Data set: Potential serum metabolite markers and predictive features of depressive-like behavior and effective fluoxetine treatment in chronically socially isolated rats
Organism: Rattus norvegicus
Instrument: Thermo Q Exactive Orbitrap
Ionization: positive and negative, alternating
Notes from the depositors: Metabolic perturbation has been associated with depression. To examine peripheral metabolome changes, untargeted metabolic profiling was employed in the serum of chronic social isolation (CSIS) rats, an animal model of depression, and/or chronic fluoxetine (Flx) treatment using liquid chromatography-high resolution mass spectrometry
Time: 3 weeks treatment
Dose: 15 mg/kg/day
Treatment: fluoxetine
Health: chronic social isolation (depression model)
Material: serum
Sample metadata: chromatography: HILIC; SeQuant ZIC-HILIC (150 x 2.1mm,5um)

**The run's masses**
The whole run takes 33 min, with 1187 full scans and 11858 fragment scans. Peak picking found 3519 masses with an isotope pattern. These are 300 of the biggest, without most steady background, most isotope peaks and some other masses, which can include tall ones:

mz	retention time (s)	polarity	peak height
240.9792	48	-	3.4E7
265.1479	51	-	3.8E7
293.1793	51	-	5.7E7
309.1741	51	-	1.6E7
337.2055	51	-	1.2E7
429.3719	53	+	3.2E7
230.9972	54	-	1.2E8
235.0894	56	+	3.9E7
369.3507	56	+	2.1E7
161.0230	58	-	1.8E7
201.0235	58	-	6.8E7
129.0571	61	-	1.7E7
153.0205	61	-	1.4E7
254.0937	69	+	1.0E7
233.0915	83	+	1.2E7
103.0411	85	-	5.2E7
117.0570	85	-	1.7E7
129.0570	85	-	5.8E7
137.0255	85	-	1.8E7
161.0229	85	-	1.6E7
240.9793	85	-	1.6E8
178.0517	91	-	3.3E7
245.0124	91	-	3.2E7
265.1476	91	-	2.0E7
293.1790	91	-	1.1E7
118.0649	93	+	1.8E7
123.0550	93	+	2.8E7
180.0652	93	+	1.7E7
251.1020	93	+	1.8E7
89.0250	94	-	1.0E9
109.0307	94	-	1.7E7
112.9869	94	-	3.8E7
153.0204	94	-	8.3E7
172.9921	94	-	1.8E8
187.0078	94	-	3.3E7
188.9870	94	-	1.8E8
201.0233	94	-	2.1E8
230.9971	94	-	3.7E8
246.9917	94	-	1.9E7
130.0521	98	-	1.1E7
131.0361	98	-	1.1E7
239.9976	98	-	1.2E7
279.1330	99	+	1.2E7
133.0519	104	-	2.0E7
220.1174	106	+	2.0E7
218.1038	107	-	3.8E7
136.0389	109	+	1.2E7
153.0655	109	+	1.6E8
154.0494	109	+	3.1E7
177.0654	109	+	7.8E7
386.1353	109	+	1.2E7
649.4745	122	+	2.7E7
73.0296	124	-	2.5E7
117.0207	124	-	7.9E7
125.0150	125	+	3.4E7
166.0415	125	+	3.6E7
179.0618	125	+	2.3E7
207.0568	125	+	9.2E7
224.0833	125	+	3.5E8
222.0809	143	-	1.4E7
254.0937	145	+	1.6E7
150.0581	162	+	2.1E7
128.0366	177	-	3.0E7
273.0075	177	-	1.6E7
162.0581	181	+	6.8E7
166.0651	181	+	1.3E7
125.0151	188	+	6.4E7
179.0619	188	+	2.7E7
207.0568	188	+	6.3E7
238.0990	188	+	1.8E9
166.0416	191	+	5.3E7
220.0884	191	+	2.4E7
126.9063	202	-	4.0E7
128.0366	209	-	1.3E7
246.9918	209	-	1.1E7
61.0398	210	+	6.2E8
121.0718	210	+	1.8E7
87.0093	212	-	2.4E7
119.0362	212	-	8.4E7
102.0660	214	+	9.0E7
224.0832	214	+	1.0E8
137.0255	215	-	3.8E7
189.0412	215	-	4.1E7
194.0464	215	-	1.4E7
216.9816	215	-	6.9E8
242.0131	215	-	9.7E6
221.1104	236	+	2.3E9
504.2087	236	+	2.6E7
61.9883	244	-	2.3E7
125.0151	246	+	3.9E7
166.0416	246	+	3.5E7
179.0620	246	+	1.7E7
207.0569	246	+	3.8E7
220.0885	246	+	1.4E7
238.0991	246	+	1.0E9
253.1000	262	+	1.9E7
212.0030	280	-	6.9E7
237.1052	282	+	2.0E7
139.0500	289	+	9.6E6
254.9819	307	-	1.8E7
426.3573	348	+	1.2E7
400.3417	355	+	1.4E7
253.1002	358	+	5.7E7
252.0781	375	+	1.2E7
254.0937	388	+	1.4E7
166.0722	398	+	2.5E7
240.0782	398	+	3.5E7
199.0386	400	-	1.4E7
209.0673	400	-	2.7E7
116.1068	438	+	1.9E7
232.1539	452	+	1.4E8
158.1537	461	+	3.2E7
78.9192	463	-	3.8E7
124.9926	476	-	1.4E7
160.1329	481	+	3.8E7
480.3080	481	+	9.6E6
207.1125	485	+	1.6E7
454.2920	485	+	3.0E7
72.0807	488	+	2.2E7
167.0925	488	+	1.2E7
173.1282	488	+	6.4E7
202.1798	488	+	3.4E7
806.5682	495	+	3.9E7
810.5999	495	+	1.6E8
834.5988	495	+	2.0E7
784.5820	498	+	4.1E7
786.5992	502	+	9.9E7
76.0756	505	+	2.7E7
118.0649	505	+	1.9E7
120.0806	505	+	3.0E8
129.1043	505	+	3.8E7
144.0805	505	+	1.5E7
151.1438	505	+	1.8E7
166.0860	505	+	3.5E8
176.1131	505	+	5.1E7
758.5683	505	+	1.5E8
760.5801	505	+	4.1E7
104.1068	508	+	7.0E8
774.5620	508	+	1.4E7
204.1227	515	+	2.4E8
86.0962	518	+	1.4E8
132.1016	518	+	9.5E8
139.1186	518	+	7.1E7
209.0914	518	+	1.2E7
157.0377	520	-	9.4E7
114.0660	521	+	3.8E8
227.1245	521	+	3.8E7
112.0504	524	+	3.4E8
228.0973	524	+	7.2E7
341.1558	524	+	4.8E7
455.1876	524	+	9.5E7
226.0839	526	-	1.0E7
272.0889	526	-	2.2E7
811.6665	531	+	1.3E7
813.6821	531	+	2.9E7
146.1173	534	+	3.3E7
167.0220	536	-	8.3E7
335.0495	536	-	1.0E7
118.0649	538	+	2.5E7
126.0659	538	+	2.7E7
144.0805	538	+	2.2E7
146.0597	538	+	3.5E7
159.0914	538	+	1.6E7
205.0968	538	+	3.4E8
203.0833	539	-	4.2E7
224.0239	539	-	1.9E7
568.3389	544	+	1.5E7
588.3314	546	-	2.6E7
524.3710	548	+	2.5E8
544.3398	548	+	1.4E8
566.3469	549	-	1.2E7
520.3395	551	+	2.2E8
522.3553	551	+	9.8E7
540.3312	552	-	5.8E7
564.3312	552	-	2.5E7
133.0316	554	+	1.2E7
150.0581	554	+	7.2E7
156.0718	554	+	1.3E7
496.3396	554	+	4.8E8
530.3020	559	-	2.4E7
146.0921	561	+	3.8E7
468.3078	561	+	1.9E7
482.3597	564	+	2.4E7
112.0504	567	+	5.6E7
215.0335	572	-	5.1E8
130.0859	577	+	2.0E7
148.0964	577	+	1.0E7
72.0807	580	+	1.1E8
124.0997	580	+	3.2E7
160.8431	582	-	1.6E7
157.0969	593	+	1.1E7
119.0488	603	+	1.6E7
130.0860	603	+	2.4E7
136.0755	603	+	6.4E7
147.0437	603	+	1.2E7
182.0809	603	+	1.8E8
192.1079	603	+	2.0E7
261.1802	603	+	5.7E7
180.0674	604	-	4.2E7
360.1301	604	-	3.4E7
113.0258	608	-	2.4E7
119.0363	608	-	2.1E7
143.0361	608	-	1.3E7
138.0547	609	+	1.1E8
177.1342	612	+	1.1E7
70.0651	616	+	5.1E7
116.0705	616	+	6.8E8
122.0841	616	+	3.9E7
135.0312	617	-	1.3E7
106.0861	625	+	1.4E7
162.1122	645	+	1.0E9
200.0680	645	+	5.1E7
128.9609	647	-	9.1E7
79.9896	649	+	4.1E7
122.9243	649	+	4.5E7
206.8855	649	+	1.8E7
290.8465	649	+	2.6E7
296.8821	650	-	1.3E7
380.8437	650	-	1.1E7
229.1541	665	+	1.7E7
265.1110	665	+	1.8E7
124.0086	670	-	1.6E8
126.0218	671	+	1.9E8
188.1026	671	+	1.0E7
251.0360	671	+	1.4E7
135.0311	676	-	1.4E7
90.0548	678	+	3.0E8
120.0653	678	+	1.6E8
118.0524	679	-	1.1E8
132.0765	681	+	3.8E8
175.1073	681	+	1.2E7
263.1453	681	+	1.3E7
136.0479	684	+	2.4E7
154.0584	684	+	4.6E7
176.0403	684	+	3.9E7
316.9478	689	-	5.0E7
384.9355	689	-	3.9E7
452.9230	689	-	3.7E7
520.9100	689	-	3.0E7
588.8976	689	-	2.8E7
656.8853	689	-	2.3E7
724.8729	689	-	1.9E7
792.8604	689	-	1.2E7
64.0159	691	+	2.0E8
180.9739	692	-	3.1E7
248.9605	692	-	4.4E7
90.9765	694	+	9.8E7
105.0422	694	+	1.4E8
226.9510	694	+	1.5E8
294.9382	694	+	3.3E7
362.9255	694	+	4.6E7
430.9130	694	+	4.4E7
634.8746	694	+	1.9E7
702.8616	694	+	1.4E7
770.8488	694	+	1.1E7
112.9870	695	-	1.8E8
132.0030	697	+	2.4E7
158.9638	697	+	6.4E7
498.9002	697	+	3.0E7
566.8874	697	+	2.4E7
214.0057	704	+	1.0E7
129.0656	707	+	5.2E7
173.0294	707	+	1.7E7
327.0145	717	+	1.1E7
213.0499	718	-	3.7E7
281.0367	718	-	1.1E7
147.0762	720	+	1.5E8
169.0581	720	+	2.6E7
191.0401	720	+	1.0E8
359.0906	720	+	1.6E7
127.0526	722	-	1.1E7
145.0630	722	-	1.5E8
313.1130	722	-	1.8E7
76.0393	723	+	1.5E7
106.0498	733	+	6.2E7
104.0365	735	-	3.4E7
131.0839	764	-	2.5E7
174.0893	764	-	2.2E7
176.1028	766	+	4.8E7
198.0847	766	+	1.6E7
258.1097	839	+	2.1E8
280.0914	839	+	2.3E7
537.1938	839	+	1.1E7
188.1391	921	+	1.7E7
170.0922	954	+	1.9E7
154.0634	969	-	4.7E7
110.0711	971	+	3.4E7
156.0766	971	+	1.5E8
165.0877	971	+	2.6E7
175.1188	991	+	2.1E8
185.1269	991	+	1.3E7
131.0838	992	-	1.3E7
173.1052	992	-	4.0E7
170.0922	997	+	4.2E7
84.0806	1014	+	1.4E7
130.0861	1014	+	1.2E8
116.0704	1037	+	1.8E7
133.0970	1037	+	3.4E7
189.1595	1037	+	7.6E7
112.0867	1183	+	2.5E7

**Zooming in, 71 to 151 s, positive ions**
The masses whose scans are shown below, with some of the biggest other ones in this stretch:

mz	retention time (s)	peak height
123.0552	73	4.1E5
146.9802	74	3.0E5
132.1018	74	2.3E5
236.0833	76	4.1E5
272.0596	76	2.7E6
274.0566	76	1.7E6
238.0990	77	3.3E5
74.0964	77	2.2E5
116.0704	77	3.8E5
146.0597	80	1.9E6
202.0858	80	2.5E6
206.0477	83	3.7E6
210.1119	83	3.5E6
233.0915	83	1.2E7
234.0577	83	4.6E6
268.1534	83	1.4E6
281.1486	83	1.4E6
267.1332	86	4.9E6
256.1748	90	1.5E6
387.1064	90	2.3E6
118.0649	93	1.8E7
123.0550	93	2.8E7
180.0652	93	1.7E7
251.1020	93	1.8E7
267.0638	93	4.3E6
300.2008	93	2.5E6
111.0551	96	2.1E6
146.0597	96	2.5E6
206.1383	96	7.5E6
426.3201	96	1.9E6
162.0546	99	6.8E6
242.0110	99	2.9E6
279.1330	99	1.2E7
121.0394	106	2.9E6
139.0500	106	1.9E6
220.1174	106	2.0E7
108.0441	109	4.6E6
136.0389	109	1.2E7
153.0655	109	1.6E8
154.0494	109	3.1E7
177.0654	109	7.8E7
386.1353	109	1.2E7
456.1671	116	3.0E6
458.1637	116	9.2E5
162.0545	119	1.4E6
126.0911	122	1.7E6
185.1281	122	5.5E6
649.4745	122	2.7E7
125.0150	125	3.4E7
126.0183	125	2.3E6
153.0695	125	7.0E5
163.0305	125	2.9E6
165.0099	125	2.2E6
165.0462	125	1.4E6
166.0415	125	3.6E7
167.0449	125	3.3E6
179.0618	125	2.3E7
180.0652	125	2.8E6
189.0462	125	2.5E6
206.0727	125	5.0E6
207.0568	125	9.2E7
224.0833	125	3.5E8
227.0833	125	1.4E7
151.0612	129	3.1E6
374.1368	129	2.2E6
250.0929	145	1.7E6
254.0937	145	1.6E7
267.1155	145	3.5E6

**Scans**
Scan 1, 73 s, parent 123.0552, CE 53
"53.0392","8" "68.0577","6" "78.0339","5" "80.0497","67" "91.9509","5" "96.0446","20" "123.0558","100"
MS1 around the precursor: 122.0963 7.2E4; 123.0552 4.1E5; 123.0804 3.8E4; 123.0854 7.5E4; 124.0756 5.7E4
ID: [M+H]+ of C6H6N2O, probably Nicotinamide, NC(=O)c1cccnc1.
Annotated peaks: 53.0392: C4H5+ loss of C2H2N2O | 78.0339: C5H4N+ loss of CH3NO | 80.0497: C5H6N+ loss of HNCO | 96.0446: C5H6NO+ loss of HCN | 123.0558: C6H7N2O+ precursor
Structure candidates for C6H6N2O [M+H]+, most likely first: 0.87 Nicotinamide, NC(=O)c1cccnc1 | 0.13 something else

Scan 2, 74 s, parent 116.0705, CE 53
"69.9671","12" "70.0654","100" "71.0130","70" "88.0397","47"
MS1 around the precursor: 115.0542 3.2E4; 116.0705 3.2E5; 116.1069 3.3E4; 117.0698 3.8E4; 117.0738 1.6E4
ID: C5H10NO2+; most likely C5H9NO2 as [M+H]+. No structure assigned. Likely class: Carboxylic acids and derivatives.
Annotated peaks: 70.0654: C4H8N+ loss of CH2O2 | 71.0130: C3H3O2+ loss of C2H7N | 88.0397: C3H6NO2+ loss of C2H4
Structure candidates for C5H9NO2 [M+H]+, most likely first: 0.41 Proline, O=C(O)C1CCCN1 | 0.59 something else

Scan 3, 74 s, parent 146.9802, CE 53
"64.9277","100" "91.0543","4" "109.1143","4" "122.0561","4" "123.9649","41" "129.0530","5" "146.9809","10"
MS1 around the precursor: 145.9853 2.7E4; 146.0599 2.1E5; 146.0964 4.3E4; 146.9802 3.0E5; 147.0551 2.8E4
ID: Reads as inorganic or metal-containing ion.

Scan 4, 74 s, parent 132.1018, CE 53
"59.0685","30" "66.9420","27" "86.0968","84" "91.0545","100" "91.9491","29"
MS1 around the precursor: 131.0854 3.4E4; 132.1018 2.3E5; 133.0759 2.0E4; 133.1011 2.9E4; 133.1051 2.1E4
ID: C6H14NO2+; most likely C6H13NO2 as [M+H]+. No structure assigned. Much of the strong signal is not assigned to this ion.

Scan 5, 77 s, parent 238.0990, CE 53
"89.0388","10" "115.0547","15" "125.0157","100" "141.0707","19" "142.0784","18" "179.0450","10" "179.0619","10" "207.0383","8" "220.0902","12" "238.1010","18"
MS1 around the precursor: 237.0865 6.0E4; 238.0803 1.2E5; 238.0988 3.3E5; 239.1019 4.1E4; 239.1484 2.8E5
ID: Tentatively Ketamine, CNC1(c2ccccc2Cl)CCCCC1=O (C13H16ClNO, [M+H]+).
Annotated peaks: 89.0388: C7H5+ loss of C6H12ClNO | 115.0547: C9H7+ loss of C4H10ClNO | 125.0157: C7H6Cl+ loss of C6H11NO | 141.0707: C11H9+ | 142.0784: C11H10+• | 179.0619: C11H12Cl+ loss of C2H5NO | 220.0902: C13H15ClN+ loss of H2O | 238.1010: C13H17ClNO+ precursor
Structure candidates for C13H16ClNO [M+H]+, most likely first: 0.63 Ketamine, CNC1(c2ccccc2Cl)CCCCC1=O | 0.07 1-(2-chlorophenyl)-2-methyliminocyclohexan-1-ol, CN=C1CCCCC1(O)c1ccccc1Cl | 0.30 something else

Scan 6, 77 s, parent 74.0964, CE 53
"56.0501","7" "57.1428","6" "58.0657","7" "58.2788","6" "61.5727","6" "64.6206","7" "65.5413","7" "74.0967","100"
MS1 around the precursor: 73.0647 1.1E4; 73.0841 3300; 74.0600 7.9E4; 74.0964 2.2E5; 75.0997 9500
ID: The ion is C4H12N+. A better scan would help confirm this.

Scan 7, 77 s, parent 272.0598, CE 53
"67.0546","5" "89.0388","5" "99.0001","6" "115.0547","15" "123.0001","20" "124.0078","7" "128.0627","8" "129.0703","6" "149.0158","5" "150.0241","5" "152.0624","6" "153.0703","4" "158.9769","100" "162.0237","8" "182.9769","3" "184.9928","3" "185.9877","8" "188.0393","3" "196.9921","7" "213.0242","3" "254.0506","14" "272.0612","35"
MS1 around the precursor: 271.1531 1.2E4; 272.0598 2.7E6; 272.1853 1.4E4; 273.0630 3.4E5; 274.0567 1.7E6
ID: C13H16Cl2NO+; most likely C13H15Cl2NO as [M+H]+. No structure assigned. Likely class: Benzene and substituted derivatives.
Annotated peaks: 67.0546: C5H7+ | 89.0388: C7H5+ loss of C6H11Cl2NO | 99.0001: C5H4Cl+ loss of C8H12ClNO | 115.0547: C9H7+ loss of C4H9Cl2NO | 123.0001: C7H4Cl+ loss of C6H12ClNO | 129.0703: C10H9+ loss of C3H7Cl2NO | 149.0158: C9H6Cl+ loss of C4H10ClNO | 158.9769: C7H5Cl2+ loss of C6H11NO | 185.9877: C8H6Cl2N+ loss of C5H10O | 196.9921: C10H7Cl2+ loss of C3H9NO | 254.0506: C13H14Cl2N+ loss of H2O | 272.0612: C13H16Cl2NO+ precursor
Structure candidates for C13H15Cl2NO [M+H]+, most likely first: 0.09 CNC1(c2cccc(Cl)c2Cl)CCCCC1=O (in silico) | 0.05 CNC1(c2ccc(Cl)c(Cl)c2)CCCCC1=O (in silico) | 0.86 something else

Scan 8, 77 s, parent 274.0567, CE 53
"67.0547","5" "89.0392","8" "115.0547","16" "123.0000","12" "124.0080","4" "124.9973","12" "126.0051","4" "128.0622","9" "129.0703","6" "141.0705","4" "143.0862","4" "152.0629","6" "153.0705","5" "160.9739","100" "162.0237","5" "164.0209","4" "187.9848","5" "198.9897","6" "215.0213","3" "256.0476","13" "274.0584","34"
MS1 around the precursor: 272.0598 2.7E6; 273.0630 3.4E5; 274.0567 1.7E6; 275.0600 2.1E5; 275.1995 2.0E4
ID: Ion formula probably C13H16Cl2NO+. The selected precursor is its M+2 isotope peak.

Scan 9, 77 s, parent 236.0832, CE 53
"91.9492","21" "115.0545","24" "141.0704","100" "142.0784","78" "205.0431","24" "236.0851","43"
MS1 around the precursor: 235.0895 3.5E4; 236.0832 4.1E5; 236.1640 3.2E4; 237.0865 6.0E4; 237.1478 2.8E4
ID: The ion is C13H15ClNO+. A better scan would help confirm this.
Annotated peaks: 115.0545: C9H7+ loss of C4H8ClNO | 141.0704: C11H9+ loss of C2H6ClNO | 142.0784: C11H10+• | 205.0431: C12H10ClO+ loss of CH5N | 236.0851: C13H15ClNO+ precursor

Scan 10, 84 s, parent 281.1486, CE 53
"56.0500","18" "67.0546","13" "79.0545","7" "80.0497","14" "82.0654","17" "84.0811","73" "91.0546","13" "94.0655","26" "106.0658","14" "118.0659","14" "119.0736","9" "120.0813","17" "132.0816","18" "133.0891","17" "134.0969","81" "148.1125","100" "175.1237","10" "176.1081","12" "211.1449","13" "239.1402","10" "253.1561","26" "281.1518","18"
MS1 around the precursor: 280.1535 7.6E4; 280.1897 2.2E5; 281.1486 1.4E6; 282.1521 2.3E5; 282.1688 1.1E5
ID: Precursor loses CO to 253.1561. Ranked ion formulas (unconfirmed): C14H21N2O4+ 0.53. If right, neutral C14H20N2O4, [M+H]+. Under C14H21N2O4+: peaks explained: 253.1561 C13H21N2O3+, 239.1402 C12H19N2O3+, 211.1449 C11H19N2O2+, 176.1081 C11H14NO+, 175.1237 C11H15N2+, 148.1125 C10H14N+, 134.0969 C9H12N+, 132.0816 C9H10N+, 120.0813 C8H10N+, 118.0659 C8H8N+, 106.0658 C7H8N+, 94.0655 C6H8N+, 91.0546 C7H7+, 84.0811 C5H10N+, 82.0654 C5H8N+, 80.0497 C5H6N+, 79.0545 C6H7+, 67.0546 C5H7+, 56.0500 C3H6N+.

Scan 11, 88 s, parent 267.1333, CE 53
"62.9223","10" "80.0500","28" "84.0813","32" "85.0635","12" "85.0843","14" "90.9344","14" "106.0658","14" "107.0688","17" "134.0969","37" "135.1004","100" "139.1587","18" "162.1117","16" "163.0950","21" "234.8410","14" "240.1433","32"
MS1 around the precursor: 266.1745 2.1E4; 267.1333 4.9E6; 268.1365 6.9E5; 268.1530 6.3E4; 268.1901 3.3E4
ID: Ion formula probably C13H19N2O4+. A better scan would help confirm this.

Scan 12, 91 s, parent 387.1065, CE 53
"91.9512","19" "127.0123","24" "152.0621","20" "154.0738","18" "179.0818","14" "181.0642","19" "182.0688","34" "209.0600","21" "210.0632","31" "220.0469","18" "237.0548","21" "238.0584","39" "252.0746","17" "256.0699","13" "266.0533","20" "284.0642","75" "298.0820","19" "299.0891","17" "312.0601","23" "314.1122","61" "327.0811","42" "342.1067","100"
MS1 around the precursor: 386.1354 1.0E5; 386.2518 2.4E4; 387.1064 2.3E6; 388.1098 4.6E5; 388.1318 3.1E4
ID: The ion is C20H19O8+. A better scan would help confirm this. Much of the strong signal is not assigned to this ion.

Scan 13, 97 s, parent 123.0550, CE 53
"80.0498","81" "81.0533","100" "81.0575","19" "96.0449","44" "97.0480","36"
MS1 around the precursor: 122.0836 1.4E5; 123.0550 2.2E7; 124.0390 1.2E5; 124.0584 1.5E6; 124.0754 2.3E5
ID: The ion is C6H7N2O+. Likely class: Pyridines and derivatives.
Annotated peaks: 80.0498: C5H6N+ loss of HNCO | 96.0449: C5H6NO+ loss of HCN

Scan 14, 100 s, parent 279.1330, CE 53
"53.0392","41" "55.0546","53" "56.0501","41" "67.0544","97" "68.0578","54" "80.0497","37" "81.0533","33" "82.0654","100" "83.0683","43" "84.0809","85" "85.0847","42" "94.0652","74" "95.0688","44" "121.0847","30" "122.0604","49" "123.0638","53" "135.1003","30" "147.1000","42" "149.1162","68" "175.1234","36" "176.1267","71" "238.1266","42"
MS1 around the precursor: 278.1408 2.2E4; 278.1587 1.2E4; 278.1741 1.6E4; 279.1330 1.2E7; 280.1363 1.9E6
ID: Ion formula probably C14H19N2O4+. This ion alone may not settle the call.
Annotated peaks: 53.0392: C4H5+ | 55.0546: C4H7+ | 56.0501: C3H6N+ | 67.0544: C5H7+ | 80.0497: C5H6N+ loss of C9H13NO4 | 82.0654: C5H8N+ loss of C9H11NO4 | 84.0809: C5H10N+ loss of C9H9NO4 | 94.0652: C6H8N+ loss of C8H11NO4 | 122.0604: C7H8NO+ loss of C7H11NO3 | 175.1234: C11H15N2+ loss of C3H4O4

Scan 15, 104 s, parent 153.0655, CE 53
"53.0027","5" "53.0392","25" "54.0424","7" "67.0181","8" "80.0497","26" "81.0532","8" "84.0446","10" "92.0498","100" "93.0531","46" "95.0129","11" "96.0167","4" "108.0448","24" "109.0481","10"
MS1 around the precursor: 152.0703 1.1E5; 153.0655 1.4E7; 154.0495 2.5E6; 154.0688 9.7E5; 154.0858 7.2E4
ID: [M+H]+ of C7H8N2O2, probably N1-Methyl-4-pyridone-3-carboxamide, Cn1ccc(=O)c(C(N)=O)c1. Likely class: Pyridines and derivatives.
Annotated peaks: 53.0027: C3HO+ loss of C4H8N2O | 53.0392: C4H5+ loss of C3H4N2O2 | 67.0181: C4H3O+ loss of C3H6N2O | 80.0497: C5H6N+ loss of C2H3NO2 | 84.0446: C4H6NO+ loss of C3H3NO | 92.0498: C6H6N+ loss of CH3NO2 | 95.0129: C5H3O2+ loss of C2H6N2 | 108.0448: C6H6NO+ loss of CH3NO
Structure candidates for C7H8N2O2 [M+H]+, most likely first: 0.89 N1-Methyl-4-pyridone-3-carboxamide, Cn1ccc(=O)c(C(N)=O)c1 | 0.03 N1-Methyl-2-pyridone-5-carboxamide, Cn1cc(C(N)=O)ccc1=O | 0.08 something else

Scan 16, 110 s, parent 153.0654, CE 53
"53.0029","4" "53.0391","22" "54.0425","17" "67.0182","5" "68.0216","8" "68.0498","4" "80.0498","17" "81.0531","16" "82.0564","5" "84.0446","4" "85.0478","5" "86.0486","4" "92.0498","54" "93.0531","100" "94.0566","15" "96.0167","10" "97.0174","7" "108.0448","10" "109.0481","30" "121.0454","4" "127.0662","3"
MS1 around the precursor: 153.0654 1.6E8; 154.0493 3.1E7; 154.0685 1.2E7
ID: [M+H]+ of C7H8N2O2, probably N1-Methyl-4-pyridone-3-carboxamide, Cn1ccc(=O)c(C(N)=O)c1. Much of the strong signal is not assigned to this ion.

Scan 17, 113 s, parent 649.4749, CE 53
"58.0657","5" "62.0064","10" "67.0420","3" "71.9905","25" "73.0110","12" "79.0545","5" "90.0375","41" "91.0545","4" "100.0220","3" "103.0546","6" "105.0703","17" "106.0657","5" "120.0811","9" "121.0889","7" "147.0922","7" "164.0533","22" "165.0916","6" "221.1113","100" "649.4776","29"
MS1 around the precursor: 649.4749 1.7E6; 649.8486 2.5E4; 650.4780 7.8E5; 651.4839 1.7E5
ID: Not annotated.

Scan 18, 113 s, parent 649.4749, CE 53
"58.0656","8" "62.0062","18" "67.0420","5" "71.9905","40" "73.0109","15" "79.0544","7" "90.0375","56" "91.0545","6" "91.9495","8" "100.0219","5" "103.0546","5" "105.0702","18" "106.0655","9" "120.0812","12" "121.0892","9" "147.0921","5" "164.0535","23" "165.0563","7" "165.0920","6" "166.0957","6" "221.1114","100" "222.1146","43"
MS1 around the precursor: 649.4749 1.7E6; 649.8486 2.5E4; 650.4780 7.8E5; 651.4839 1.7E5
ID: Not annotated.

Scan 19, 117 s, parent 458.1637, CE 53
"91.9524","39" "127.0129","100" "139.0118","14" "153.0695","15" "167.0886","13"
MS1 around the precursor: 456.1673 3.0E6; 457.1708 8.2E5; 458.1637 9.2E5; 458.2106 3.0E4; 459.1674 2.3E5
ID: Ion formula probably C25H24N5O2S+.
Annotated peaks: 167.0886: C10H15S+

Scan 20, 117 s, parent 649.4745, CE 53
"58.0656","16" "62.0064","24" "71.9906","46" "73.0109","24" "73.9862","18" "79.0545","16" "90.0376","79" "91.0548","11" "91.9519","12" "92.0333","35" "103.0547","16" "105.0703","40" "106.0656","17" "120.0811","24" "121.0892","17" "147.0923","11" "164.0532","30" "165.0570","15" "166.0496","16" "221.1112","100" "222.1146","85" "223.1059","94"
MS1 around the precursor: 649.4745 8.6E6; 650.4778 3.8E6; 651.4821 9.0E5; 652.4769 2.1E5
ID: Not annotated.

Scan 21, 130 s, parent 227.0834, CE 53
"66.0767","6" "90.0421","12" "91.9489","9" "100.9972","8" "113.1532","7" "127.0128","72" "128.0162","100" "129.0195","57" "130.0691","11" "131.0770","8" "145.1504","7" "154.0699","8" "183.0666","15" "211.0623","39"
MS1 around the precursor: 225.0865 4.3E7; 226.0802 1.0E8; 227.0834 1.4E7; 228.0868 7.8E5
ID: Likely iron adduct ion: FeC9H19N2O+. A better scan would help confirm this.

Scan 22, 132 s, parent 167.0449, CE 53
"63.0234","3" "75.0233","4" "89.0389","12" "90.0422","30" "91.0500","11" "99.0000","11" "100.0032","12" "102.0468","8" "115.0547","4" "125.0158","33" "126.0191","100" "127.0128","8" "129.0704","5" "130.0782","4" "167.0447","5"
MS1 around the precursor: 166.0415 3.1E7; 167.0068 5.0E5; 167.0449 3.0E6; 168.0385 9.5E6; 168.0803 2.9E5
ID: The ion is C9H9ClN+. The selected precursor is its M+1 isotope peak.

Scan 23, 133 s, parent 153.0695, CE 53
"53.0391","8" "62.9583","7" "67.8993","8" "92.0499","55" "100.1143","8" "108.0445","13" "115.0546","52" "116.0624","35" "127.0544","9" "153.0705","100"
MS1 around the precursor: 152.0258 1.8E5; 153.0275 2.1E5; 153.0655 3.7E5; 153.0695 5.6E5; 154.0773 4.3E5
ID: Ion formula probably C12H9+. The spectrum may be mixed.

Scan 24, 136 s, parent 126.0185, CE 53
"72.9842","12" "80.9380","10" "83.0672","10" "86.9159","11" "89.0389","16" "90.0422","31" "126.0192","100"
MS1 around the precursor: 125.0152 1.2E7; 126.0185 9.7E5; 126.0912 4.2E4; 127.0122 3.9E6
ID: The ion is C7H6Cl+. The selected precursor is its M+1 isotope peak.

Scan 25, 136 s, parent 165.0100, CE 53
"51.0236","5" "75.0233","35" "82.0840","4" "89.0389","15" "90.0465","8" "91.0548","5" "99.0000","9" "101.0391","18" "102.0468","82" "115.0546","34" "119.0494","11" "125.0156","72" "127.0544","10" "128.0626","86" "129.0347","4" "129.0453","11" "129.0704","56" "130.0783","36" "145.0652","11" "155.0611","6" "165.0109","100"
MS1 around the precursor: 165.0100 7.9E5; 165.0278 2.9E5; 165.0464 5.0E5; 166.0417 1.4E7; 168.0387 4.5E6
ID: No annotation. The spectrum may be mixed.

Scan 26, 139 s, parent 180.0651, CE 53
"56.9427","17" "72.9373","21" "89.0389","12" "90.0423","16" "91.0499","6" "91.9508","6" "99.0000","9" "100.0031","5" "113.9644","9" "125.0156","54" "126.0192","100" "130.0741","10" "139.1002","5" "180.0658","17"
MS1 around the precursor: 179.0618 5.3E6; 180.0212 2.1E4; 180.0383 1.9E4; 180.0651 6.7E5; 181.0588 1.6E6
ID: The ion is C11H12Cl+. The selected precursor is its M+1 isotope peak.

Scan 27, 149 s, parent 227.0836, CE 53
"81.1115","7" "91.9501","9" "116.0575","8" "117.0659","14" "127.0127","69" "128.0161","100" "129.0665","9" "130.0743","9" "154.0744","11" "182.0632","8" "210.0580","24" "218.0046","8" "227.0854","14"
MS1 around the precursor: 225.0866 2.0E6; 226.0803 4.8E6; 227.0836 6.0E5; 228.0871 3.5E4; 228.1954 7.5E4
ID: Likely iron adduct ion: FeC9H19N2O+. A better scan would help confirm this.

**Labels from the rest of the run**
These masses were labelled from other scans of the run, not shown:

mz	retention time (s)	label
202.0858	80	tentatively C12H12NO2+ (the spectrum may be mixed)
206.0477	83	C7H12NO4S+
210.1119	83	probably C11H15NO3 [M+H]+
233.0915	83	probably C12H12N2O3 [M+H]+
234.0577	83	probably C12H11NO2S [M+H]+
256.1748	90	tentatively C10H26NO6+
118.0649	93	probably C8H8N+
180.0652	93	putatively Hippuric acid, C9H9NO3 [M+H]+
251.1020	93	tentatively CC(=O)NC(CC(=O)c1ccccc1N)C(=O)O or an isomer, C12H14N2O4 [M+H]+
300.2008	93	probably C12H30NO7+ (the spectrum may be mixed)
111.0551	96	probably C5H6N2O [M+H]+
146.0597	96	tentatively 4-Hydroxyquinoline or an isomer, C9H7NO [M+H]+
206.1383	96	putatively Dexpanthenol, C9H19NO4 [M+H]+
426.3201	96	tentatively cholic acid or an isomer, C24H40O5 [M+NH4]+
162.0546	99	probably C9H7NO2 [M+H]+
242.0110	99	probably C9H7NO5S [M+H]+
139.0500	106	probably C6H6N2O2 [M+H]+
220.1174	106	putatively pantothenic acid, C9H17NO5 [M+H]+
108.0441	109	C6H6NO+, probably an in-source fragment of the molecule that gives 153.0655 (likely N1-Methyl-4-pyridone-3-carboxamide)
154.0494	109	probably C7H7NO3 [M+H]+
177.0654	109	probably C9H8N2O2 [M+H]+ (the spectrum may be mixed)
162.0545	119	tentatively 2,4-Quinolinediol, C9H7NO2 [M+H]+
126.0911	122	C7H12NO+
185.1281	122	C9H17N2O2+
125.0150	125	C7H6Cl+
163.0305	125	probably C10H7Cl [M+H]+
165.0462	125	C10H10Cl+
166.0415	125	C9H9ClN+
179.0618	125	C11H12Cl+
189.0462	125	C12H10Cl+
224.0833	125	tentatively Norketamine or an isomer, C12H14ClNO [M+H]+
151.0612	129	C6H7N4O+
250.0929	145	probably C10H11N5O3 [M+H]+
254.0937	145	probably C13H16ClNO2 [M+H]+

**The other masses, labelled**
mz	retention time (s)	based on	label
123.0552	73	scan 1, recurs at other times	likely Nicotinamide, C6H6N2O [M+H]+ (perhaps background, or a peak's tail)
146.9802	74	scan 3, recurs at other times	probably an inorganic or metal-containing ion (perhaps background, or a peak's tail)
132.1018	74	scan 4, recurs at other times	probably C6H13NO2 [M+H]+ (the spectrum may be mixed) (perhaps background, or a peak's tail)
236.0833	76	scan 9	probably C13H15ClNO+
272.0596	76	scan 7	probably C13H15Cl2NO [M+H]+
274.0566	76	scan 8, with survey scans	probably an isotope peak of 272.0596
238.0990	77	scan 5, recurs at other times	tentatively Ketamine, C13H16ClNO [M+H]+ (perhaps background, or a peak's tail)
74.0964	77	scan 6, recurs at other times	probably C4H12N+ (perhaps background, or a peak's tail)
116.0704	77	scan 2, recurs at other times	probably C5H9NO2 [M+H]+ (perhaps background, or a peak's tail)
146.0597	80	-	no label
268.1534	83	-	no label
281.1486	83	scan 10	no label
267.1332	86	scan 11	tentatively C13H19N2O4+
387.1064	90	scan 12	probably C20H19O8+ (the spectrum may be mixed)
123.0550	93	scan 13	C6H7N2O+
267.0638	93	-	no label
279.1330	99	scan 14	tentatively C14H19N2O4+
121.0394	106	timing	probably [M+H-H2O]+ of the molecule that gives 139.0500 (C6H6N2O2)
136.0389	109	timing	probably [M+H-H2O]+ of the molecule that gives 154.0494 (C7H7NO3)
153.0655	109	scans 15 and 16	likely N1-Methyl-4-pyridone-3-carboxamide, C7H8N2O2 [M+H]+
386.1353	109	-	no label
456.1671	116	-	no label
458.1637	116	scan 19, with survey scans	probably an isotope peak of 456.1671, and not the ion that its scan alone suggests
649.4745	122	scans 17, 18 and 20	no label
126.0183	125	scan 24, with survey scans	probably an isotope peak of 125.0150
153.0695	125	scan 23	tentatively C12H9+ (the spectrum may be mixed)
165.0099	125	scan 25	no label
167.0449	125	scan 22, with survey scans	probably an isotope peak of 166.0415
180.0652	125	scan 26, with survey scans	probably an isotope peak of 179.0618
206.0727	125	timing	probably [M+H-H2O]+ of the molecule that gives 224.0833 (tentatively Norketamine or an isomer)
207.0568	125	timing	probably [M+H-NH3]+ of the molecule that gives 224.0833 (tentatively Norketamine or an isomer)
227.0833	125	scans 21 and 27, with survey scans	probably an isotope peak of 224.0833
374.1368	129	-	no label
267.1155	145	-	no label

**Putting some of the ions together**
- At 106 s, 2 masses probably come from one molecule, C6H6N2O2: 139.0500 [M+H]+ and 121.0394 [M+H-H2O]+.
- At 109 s, 2 masses probably come from one molecule, likely N1-Methyl-4-pyridone-3-carboxamide (C7H8N2O2): 153.0655 [M+H]+ and 108.0441 fragment.
- At 109 s, 2 masses probably come from one molecule, C7H7NO3: 154.0494 [M+H]+ and 136.0389 [M+H-H2O]+.
- At 125 s, 3 masses probably come from one molecule, tentatively Norketamine or an isomer (C12H14ClNO): 224.0833 [M+H]+, 206.0727 [M+H-H2O]+ and 207.0568 [M+H-NH3]+.